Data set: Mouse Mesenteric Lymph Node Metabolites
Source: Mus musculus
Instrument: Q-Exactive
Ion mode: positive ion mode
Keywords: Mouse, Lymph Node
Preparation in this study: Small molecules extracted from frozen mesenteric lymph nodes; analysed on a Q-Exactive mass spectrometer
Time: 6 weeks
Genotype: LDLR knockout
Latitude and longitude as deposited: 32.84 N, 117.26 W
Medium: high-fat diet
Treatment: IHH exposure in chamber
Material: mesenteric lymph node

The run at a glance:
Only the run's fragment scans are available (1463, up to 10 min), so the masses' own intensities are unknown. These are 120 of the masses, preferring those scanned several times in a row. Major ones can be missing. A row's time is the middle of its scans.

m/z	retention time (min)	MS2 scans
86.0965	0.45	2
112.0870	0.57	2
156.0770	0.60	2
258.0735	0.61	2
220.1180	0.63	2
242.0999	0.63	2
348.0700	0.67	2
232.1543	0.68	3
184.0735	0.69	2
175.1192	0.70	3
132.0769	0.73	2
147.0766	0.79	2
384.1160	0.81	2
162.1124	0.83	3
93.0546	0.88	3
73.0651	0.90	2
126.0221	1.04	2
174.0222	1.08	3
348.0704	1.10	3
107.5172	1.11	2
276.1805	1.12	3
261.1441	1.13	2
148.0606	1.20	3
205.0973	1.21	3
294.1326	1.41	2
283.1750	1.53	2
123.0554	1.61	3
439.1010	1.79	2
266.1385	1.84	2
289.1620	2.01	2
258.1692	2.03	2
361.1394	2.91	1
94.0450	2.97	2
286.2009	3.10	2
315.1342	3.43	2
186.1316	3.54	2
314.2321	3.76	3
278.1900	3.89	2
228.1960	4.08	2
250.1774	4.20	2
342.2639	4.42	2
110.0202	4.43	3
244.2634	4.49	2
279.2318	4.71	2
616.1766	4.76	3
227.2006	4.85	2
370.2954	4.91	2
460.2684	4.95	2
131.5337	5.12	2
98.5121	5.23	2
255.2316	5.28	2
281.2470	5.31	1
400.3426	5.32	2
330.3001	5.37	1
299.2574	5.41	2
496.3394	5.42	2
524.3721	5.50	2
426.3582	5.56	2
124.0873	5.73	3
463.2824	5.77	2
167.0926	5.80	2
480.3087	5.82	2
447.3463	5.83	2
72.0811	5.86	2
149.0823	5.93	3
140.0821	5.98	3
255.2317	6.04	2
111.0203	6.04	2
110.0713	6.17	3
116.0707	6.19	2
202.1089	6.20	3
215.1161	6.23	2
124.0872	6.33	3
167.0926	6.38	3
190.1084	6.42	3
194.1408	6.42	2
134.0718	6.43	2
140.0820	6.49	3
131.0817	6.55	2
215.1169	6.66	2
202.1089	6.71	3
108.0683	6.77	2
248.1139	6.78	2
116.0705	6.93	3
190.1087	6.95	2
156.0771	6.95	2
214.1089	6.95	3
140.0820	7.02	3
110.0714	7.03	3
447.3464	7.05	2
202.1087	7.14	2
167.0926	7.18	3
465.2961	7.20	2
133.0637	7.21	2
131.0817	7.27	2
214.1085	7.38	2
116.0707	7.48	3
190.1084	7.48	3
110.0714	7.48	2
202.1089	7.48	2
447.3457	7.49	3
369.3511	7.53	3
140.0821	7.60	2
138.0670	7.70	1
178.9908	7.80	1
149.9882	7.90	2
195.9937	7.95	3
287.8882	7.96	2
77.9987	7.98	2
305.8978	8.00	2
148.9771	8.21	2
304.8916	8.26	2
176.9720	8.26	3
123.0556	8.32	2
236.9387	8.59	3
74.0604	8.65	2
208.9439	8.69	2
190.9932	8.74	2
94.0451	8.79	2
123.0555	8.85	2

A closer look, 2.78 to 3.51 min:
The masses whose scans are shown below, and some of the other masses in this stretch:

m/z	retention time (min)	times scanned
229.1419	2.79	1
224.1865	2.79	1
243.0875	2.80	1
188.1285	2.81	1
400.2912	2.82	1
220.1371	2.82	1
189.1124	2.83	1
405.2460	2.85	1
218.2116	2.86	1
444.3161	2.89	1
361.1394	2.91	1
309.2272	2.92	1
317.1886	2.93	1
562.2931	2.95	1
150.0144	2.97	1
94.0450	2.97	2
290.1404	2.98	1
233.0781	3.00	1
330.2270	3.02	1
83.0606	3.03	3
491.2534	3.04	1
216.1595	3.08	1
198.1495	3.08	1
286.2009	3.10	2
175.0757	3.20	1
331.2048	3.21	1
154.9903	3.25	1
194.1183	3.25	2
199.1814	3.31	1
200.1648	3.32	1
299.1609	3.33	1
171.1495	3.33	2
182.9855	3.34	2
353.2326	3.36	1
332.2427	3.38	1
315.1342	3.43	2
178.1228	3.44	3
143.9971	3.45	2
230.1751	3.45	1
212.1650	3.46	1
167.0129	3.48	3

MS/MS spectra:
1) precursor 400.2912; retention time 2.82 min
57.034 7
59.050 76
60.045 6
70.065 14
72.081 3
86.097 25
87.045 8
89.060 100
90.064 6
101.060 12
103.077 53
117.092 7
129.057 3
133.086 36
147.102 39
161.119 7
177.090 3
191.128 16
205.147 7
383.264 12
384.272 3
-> Ion formula C18H42NO8+; adduct and structure open. Likely class: Organooxygen compounds.
Peak assignments: m/z 383.264 C18H39O8+ (NH3 lost) | m/z 191.128 C9H19O4+ | m/z 147.102 C7H15O3+ | m/z 133.086 C6H13O3+ | m/z 103.077 C5H11O2+ | m/z 101.060 C5H9O2+ | m/z 89.060 C4H9O2+ | m/z 87.045 C4H7O2+ | m/z 59.050 C3H7O+ | m/z 57.034 C3H5O+

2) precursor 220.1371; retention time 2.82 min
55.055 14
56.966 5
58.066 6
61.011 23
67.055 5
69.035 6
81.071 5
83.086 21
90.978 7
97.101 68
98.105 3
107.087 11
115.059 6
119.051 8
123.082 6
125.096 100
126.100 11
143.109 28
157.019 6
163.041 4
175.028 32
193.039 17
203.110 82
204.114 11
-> Ion formula C10H22NO2S+; adduct and structure open. Likely class: Lactones.
Peak assignments: m/z 203.110 C10H19O2S+ (NH3 lost) | m/z 125.096 C8H13O+ | m/z 107.087 C8H11+ | m/z 97.101 C7H13+ | m/z 83.086 C6H11+ | m/z 81.071 C6H9+ | m/z 69.035 C4H5O+ | m/z 67.055 C5H7+ | m/z 61.011 C2H5S+ | m/z 58.066 C3H8N+ | m/z 55.055 C4H7+

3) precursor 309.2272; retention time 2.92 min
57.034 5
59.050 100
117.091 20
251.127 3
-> Ion C15H33O6+, likely [M+H]+ of C15H32O6; structure open. Likely class: Organooxygen compounds.
Ranked candidates for C15H32O6 [M+H]+: PPG (5), CC(O)COC(C)COC(C)COC(C)COC(C)CO: 28% | CC(O)COCC(C)OC(C)COCC(C)OC(C)CO: 8% | CC(O)COC(C)COCC(C)OCC(C)OCC(C)O: 4% | OCCCOCCCOCCCOCCCOCCCO: 3% | other: 57%
Peak assignments: m/z 117.091 C6H13O2+ | m/z 59.050 C3H7O+ | m/z 57.034 C3H5O+

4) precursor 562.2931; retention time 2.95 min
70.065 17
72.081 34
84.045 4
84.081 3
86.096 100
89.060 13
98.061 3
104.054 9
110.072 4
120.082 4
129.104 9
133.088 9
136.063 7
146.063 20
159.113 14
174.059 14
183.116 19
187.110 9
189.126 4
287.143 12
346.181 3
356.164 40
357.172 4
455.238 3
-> Ion C24H44N5O8S+, likely [M+H]+ of C24H43N5O8S; structure open. Likely class: Carboxylic acids and derivatives.
Ranked candidates for C24H43N5O8S [M+H]+: CSCCC(NC(C)=O)C(=O)NC(CC(C)C)C(=O)NC(CO)C(=O)NC(C(=O)NC(C)C(=O)O)C(C)C (in silico): 16% | other: 84%
Peak assignments: m/z 356.164 C16H26N3O4S+ | m/z 183.116 C14H15+ | m/z 174.059 C7H12NO2S+ | m/z 159.113 C7H15N2O2+ | m/z 146.063 C6H12NOS+ | m/z 136.063 C5H6N5+ | m/z 104.054 C4H10NS+ | m/z 89.060 C4H9O2+ | m/z 86.096 C5H12N+ | m/z 84.045 C4H6NO+ | m/z 72.081 C4H10N+ | m/z 70.065 C4H8N+

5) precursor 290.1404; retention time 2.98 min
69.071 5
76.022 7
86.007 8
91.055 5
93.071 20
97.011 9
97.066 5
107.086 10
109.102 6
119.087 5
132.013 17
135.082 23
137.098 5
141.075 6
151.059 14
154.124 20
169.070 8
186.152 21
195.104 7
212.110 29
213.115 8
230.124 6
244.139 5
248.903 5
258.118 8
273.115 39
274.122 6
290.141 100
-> Ion C13H24NO4S+, likely [M+H]+ of C13H23NO4S; structure open. Likely class: Carboxylic acids and derivatives.
Ranked candidates for C13H23NO4S [M+H]+: COC(=O)CCCCCCCC1NC(C(=O)O)CS1 (in silico): 21% | other: 79%
Peak assignments: m/z 290.141 C13H24NO4S+ (precursor) | m/z 273.115 C13H21O4S+ (NH3 lost) | m/z 244.139 C12H22NO2S+ (CH2O2 lost) | m/z 212.110 C11H18NOS+ (C2H6O3 lost) | m/z 195.104 C8H19O3S+ (C5H5NO lost) | m/z 119.087 C9H11+ | m/z 109.102 C8H13+ | m/z 107.086 C8H11+ | m/z 97.066 C6H9O+ | m/z 97.011 C5H5S+ | m/z 93.071 C7H9+ | m/z 91.055 C7H7+ | m/z 86.007 C3H4NS+ | m/z 76.022 C2H6NS+ | m/z 69.071 C5H9+

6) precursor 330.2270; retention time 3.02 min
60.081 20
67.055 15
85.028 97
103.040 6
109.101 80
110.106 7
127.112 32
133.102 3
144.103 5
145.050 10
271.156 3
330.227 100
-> Lipid: CAR 10:1;O (C17H31NO5, [M+H]+). Only the carbons, unsaturation and extra oxygens of the chain are known.
Peak assignments: m/z 330.227 C17H32NO5+ (precursor) | m/z 145.050 C6H9O4+ | m/z 144.103 C7H14NO2+ | m/z 127.112 C8H15O+ | m/z 109.101 C8H13+ | m/z 103.040 C4H7O3+ | m/z 85.028 C4H5O2+ | m/z 67.055 C5H7+ | m/z 60.081 C3H10N+

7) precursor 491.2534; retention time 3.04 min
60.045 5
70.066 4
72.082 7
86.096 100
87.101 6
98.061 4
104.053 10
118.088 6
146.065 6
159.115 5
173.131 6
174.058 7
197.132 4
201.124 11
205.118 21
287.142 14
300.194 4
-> Ion C21H39N4O7S+, likely [M+H]+ of C21H38N4O7S; structure open.
Ranked candidates for C21H38N4O7S [M+H]+: CSCCC(NC(C)=O)C(=O)NC(CC(C)C)C(=O)NC(CO)C(=O)NC(C(=O)O)C(C)C (in silico): 17% | other: 83%
Peak assignments: m/z 287.142 C13H23N2O3S+ | m/z 205.118 C8H17N2O4+ | m/z 201.124 C9H17N2O3+ | m/z 197.132 C15H17+ | m/z 174.058 C7H12NO2S+ | m/z 118.088 C5H12NO2+ | m/z 104.053 C4H10NS+ | m/z 98.061 C5H8NO+ | m/z 86.096 C5H12N+ | m/z 72.082 C4H10N+ | m/z 70.066 C4H8N+ | m/z 60.045 C2H6NO+

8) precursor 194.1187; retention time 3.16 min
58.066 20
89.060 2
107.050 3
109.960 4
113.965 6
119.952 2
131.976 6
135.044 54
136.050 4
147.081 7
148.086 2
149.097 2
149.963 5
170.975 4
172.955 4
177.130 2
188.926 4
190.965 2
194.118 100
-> Ion C11H16NO2+, likely [M+H]+ of C11H15NO2; structure open.
Peak assignments: m/z 194.118 C11H16NO2+ (precursor) | m/z 147.081 C10H11O+ (CH5NO lost) | m/z 135.044 C8H7O2+ (C3H9N lost) | m/z 107.050 C7H7O+ (C4H9NO lost) | m/z 58.066 C3H8N+

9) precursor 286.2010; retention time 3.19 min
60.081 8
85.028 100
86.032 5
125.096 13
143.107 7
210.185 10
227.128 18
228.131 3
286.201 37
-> Ion formula C15H28NO4+; adduct and structure open. Likely class: Fatty Acyls.
Peak assignments: m/z 286.201 C15H28NO4+ (precursor) | m/z 227.128 C12H19O4+ (C3H9N lost) | m/z 210.185 C13H24NO+ (C2H4O3 lost) | m/z 143.107 C8H15O2+ | m/z 125.096 C8H13O+ | m/z 85.028 C4H5O2+ | m/z 60.081 C3H10N+

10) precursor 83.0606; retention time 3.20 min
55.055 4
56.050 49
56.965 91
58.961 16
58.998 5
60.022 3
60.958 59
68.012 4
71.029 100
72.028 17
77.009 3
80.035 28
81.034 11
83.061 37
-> Tentative composition C4H7N2+. This spectrum alone may not be enough to confirm it. Some main peaks are unassigned, so the spectrum may be mixed.

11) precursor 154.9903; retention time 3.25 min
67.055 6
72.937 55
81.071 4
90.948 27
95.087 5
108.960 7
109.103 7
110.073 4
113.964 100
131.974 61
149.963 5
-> Likely inorganic or metal-containing ion.

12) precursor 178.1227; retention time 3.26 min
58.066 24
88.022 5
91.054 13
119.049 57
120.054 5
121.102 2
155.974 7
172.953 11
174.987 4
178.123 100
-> Ion formula C11H16NO+; adduct and structure open. A better scan would help confirm this.
Ranked candidates for C11H16NO [M]+: (2-formylphenyl)methyl-trimethylazanium, C[N+](C)(C)Cc1ccccc1C=O: 25% | (3-formylphenyl)methyl-trimethylazanium, C[N+](C)(C)Cc1cccc(C=O)c1: 20% | trimethyl(phenacyl)azanium, C[N+](C)(C)CC(=O)c1ccccc1: 9% | other: 46%
Peak assignments: m/z 178.123 C11H16NO+ (precursor) | m/z 119.049 C8H7O+ (C3H9N lost) | m/z 91.054 C7H7+ (C4H9NO lost) | m/z 58.066 C3H8N+

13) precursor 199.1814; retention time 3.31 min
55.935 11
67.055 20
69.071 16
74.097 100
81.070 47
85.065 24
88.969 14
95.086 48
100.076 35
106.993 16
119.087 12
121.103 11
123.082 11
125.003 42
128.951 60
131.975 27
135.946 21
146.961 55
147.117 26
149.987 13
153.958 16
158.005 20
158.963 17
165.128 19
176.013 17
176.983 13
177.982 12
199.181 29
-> Tentative composition C11H23N2O+. A better scan would help confirm this. Some main peaks are unassigned, so the spectrum may be mixed.

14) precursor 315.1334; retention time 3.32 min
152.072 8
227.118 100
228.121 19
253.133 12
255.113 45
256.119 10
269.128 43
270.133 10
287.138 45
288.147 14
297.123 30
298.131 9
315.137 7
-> Ion C17H19N2O4+, likely [M+H]+ of C17H18N2O4; structure open. Likely class: Tetrapyrroles and derivatives.
Ranked candidates for C17H18N2O4 [M+H]+: C=CC1=C(C)C(=O)NC1=Cc1[nH]c(C=O)c(CCC(=O)O)c1C: 27% | C=CC1=C(C)C(=Cc2[nH]c(C=O)c(CCC(=O)O)c2C)NC1=O: 6% | other: 67%
Peak assignments: m/z 315.137 C17H19N2O4+ (precursor) | m/z 297.123 C17H17N2O3+ (H2O lost) | m/z 287.138 C16H19N2O3+ (CO lost) | m/z 269.128 C16H17N2O2+ (CH2O2 lost) | m/z 255.113 C15H15N2O2+ (C2H4O2 lost) | m/z 253.133 C16H17N2O+ (CH2O3 lost) | m/z 227.118 C14H15N2O+ (C3H4O3 lost)

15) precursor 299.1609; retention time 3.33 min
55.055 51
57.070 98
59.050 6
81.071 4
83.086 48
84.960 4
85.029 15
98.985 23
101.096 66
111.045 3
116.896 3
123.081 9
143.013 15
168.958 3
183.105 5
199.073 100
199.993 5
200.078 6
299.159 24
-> [M+H]+, C12H27O6P, CCCCOCCOP(=O)(O)OCCOCCCC, Bis(2-butoxyethyl) hydrogen phosphate [level 2].
Peak assignments: m/z 299.159 C12H28O6P+ (precursor) | m/z 199.073 C6H16O5P+ (piece *OP(=O)(O)OCCOCCCC) | m/z 101.096 C6H13O+ (piece *CCOCCCC) | m/z 98.985 H4O4P+ | m/z 83.086 C6H11+ | m/z 59.050 C3H7O+ | m/z 57.070 C4H9+ (piece *CCCC) | m/z 55.055 C4H7+

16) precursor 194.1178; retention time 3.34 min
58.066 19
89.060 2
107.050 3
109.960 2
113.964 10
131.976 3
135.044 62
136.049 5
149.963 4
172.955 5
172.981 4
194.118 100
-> Tentative composition C11H16NO2+.
Ranked candidates for C11H16NO2 [M]+: (3-carboxyphenyl)methyl-trimethylazanium, C[N+](C)(C)Cc1cccc(C(=O)O)c1: 28% | (4-carboxyphenyl)methyl-trimethylazanium, C[N+](C)(C)Cc1ccc(C(=O)O)cc1: 5% | other: 67%
Peak assignments: m/z 194.118 C11H16NO2+ (precursor) | m/z 135.044 C8H7O2+ (C3H9N lost) | m/z 107.050 C7H7O+ (C4H9NO lost) | m/z 58.066 C3H8N+

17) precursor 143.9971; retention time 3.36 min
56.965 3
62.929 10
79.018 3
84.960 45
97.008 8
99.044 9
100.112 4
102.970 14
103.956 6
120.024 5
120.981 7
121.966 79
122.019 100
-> Likely inorganic or metal-containing ion. A better scan would help confirm this.

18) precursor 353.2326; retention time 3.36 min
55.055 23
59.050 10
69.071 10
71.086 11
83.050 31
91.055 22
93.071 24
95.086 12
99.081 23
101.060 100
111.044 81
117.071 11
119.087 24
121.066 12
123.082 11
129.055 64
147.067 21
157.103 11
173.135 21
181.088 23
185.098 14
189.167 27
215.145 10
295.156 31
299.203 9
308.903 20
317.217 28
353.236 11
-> Ion formula C20H33O5+; adduct and structure open.
Peak assignments: m/z 353.236 C20H33O5+ (precursor) | m/z 299.203 C20H27O2+ (3 H2O lost) | m/z 295.156 C16H23O5+ (C4H10 lost) | m/z 185.098 C13H13O+ | m/z 129.055 C6H9O3+ | m/z 123.082 C8H11O+ | m/z 121.066 C8H9O+ | m/z 117.071 C9H9+ | m/z 111.044 C6H7O2+ | m/z 101.060 C5H9O2+ | m/z 99.081 C6H11O+ | m/z 95.086 C7H11+ | m/z 93.071 C7H9+ | m/z 91.055 C7H7+ | m/z 83.050 C5H7O+ | m/z 71.086 C5H11+ | m/z 69.071 C5H9+ | m/z 59.050 C3H7O+ | m/z 55.055 C4H7+

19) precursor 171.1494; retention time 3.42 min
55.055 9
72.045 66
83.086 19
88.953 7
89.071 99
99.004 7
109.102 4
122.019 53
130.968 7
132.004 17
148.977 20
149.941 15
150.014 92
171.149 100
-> Ion formula C9H19N2O+; adduct and structure open. A better scan would help confirm this.

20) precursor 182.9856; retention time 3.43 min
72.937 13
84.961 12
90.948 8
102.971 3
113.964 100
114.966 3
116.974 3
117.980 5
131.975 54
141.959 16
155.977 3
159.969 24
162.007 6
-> Likely inorganic or metal-containing ion.

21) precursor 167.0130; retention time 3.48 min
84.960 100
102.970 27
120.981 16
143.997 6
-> Likely inorganic or metal-containing ion.

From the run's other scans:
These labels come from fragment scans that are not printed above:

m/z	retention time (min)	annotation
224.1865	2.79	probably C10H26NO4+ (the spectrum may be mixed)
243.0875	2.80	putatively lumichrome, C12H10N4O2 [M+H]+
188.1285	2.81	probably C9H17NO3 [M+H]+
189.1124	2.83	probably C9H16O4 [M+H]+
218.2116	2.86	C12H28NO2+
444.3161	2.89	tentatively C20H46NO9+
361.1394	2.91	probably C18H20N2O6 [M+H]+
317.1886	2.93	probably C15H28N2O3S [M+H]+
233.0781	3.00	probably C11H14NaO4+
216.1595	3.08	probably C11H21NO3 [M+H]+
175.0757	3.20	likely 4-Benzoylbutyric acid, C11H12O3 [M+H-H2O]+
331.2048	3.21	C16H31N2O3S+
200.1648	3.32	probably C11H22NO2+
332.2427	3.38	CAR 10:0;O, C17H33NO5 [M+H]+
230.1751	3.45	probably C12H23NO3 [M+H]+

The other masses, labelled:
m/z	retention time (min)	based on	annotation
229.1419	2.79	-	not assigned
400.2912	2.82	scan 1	C18H42NO8+
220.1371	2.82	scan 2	C10H22NO2S+
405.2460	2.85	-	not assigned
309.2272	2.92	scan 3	probably C15H32O6 [M+H]+
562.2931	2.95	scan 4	probably C24H43N5O8S [M+H]+
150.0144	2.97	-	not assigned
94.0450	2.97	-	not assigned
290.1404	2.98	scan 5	probably C13H23NO4S [M+H]+
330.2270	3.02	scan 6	CAR 10:1;O, C17H31NO5 [M+H]+
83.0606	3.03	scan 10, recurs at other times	tentatively C4H7N2+ (the spectrum may be mixed) (perhaps background, or a peak's tail)
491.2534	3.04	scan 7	probably C21H38N4O7S [M+H]+
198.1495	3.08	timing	probably [M+H-H2O]+ of the molecule that gives 216.1595 (C11H21NO3)
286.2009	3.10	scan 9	C15H28NO4+
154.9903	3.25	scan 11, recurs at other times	probably an inorganic or metal-containing ion (perhaps background, or a peak's tail)
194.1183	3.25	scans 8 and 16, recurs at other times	probably C11H15NO2 [M+H]+ (perhaps background, or a peak's tail)
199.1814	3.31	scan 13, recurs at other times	tentatively C11H23N2O+ (the spectrum may be mixed) (perhaps background, or a peak's tail)
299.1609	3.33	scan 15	putatively Bis(2-butoxyethyl) hydrogen phosphate, C12H27O6P [M+H]+, usually a lab contaminant
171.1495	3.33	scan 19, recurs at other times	probably C9H19N2O+ (perhaps background, or a peak's tail)
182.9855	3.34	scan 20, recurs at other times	probably an inorganic or metal-containing ion (perhaps background, or a peak's tail)
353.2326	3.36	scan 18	C20H33O5+
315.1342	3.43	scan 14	probably C17H18N2O4 [M+H]+
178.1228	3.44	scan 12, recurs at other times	probably C11H16NO+ (perhaps background, or a peak's tail)
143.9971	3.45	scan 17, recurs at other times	probably an inorganic or metal-containing ion (perhaps background, or a peak's tail)
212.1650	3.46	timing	probably [M+H-H2O]+ of the molecule that gives 230.1751 (C12H23NO3)
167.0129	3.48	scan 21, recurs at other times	probably an inorganic or metal-containing ion (perhaps background, or a peak's tail)

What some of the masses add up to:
- At 3.08 min, 2 masses probably come from one molecule, C11H21NO3: 216.1595 [M+H]+ and 198.1495 [M+H-H2O]+.
- At 3.45 min, 2 masses probably come from one molecule, C12H23NO3: 230.1751 [M+H]+ and 212.1650 [M+H-H2O]+.